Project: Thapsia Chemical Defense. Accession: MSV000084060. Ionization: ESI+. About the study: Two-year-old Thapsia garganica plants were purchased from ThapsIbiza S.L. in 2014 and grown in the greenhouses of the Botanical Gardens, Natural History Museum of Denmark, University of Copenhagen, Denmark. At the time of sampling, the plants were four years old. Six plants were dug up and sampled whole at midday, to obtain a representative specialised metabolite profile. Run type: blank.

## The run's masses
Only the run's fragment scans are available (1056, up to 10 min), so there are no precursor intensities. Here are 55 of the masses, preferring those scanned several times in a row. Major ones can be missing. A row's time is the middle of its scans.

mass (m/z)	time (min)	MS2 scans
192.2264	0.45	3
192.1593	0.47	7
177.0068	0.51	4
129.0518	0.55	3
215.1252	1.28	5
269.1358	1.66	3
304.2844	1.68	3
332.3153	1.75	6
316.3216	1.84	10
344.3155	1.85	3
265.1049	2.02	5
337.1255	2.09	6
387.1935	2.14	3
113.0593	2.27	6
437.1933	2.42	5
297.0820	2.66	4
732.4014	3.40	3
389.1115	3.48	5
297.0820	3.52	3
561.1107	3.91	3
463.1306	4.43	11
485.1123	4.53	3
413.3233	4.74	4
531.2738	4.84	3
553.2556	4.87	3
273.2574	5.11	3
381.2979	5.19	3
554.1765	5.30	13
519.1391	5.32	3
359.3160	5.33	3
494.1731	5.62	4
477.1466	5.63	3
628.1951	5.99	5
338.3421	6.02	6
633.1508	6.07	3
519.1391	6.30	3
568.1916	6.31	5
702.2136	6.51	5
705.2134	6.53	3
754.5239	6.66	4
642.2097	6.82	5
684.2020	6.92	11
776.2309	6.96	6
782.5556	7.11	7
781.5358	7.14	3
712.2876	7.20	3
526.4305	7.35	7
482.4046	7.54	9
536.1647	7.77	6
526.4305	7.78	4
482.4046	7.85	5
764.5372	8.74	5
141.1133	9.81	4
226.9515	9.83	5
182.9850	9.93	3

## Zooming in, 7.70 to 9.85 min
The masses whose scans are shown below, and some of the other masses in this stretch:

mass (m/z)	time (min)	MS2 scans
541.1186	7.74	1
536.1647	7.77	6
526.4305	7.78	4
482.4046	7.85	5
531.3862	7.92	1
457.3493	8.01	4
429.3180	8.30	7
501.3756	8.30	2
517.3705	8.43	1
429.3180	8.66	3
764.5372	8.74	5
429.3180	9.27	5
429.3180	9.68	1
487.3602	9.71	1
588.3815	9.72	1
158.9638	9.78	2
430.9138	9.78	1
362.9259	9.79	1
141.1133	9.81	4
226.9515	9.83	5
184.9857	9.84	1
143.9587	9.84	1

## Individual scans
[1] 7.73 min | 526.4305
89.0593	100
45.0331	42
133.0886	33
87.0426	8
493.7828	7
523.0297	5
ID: Best ion formula, uncertain: C27H60NO8+. Likely class: Organooxygen compounds.
Assigned peaks:
45.0331 C2H5O+
87.0426 C4H7O2+

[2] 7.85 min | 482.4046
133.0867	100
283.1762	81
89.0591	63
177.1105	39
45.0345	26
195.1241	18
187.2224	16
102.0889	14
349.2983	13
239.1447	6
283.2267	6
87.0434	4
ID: Ion C25H56NO7+, likely [M+NH4]+ of C25H52O7; structure open. Likely class: Organooxygen compounds.
Assigned peaks:
45.0345 C2H5O+
87.0434 C4H7O2+
195.1241 C11H17NO2+•
283.1762 C12H27O7+ (loss of C13H29N)
349.2983 C22H39NO2+•
Chance of each structure for C25H52O7 [M+NH4]+:
CCCCCCCCCCCCCOCCOCCOCCOCCOCCOCCO, p=0.12
CCCCCCCCCCCC(C)OCCOCCOCCOCCOCCOCCO (in silico), p=0.07
not listed, p=0.81

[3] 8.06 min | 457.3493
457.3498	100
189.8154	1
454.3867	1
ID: Best ion formula, uncertain: C24H50NaO6+. A better scan would help confirm this.

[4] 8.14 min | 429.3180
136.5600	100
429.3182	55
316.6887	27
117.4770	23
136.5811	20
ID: Best ion formula, uncertain: C22H46NaO6+. A better scan would help confirm this. Some main peaks are unassigned, so the spectrum may be mixed.

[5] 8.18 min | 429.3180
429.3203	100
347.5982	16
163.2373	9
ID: Best ion formula, uncertain: C22H46NaO6+. A better scan would help confirm this.

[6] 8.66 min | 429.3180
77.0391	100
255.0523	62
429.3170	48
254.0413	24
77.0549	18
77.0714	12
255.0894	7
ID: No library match. No confident formula. By mass alone: 77.0714 C2H9N2O+, 77.0391 C6H5+.

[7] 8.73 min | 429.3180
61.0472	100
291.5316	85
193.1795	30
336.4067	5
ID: Best ion formula, uncertain: C22H46NaO6+. A better scan would help confirm this. Some main peaks are unassigned, so the spectrum may be mixed.

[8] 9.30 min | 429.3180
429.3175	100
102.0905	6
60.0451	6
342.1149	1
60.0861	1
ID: Best ion formula, uncertain: C22H46NaO6+. A better scan would help confirm this.

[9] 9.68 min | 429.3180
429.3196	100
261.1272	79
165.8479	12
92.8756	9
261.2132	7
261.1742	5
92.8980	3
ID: Ion formula C22H46NaO6+; adduct and structure open. A better scan would help confirm this.

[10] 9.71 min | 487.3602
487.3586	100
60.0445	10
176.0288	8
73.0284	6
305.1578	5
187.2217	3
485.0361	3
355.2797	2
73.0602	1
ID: Best ion formula, uncertain: C25H52NaO7+. A better scan would help confirm this.
Assigned peaks:
73.0284 C3H5O2+
305.1578 C12H26NaO7+ (loss of C13H26)
355.2797 C19H40NaO4+ (loss of C6H12O3)
487.3586 C25H52NaO7+ precursor
Chance of each structure for C25H52O7 [M+Na]+:
CCCCCCCCCCCCCOCCOCCOCCOCCOCCOCCO, p=0.14
CC(C)CCCCCCCCCCOCCOCCOCCOCCOCCOCCO, p=0.03
not listed, p=0.83

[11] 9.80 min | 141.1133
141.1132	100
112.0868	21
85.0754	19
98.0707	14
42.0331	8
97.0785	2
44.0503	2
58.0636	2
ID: Neutral formula C6H12N4 ([M+H]+); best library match Methenamine, SMILES C1N2CN3CN1CN(C3)C2. Belongs to Organoheterocyclic compounds > Triazinanes.
Assigned peaks:
42.0331 C2H4N+ (loss of C4H9N3)
44.0503 C2H6N+ (loss of C4H7N3)
85.0754 C4H9N2+ (loss of C2H4N2)
98.0707 C4H8N3+ (loss of C2H5N)
112.0868 C5H10N3+ (loss of CH3N)
141.1132 C6H13N4+ precursor

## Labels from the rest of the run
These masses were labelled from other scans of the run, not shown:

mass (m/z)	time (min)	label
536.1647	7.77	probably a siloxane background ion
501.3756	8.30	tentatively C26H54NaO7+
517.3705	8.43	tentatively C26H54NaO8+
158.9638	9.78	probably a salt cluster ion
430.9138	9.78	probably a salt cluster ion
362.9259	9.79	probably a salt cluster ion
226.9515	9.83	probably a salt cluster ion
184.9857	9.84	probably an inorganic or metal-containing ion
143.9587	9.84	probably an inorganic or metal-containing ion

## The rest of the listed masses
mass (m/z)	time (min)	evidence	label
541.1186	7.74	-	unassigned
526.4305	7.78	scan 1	tentatively C27H60NO8+
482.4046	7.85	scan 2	probably C25H52O7 [M+NH4]+
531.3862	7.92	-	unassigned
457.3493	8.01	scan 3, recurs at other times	tentatively C24H50NaO6+ (perhaps background, or a peak's tail)
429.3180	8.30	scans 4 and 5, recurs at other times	tentatively C22H46NaO6+ (the spectrum may be mixed) (perhaps background, or a peak's tail)
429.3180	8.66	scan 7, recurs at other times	tentatively C22H46NaO6+ (the spectrum may be mixed) (perhaps background, or a peak's tail)
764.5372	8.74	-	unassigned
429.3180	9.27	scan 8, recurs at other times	tentatively C22H46NaO6+ (perhaps background, or a peak's tail)
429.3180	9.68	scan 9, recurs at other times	probably C22H46NaO6+ (perhaps background, or a peak's tail)
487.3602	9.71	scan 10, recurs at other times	tentatively C25H52NaO7+ (perhaps background, or a peak's tail)
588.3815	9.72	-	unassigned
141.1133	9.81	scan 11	putatively Methenamine, C6H12N4 [M+H]+, usually a lab contaminant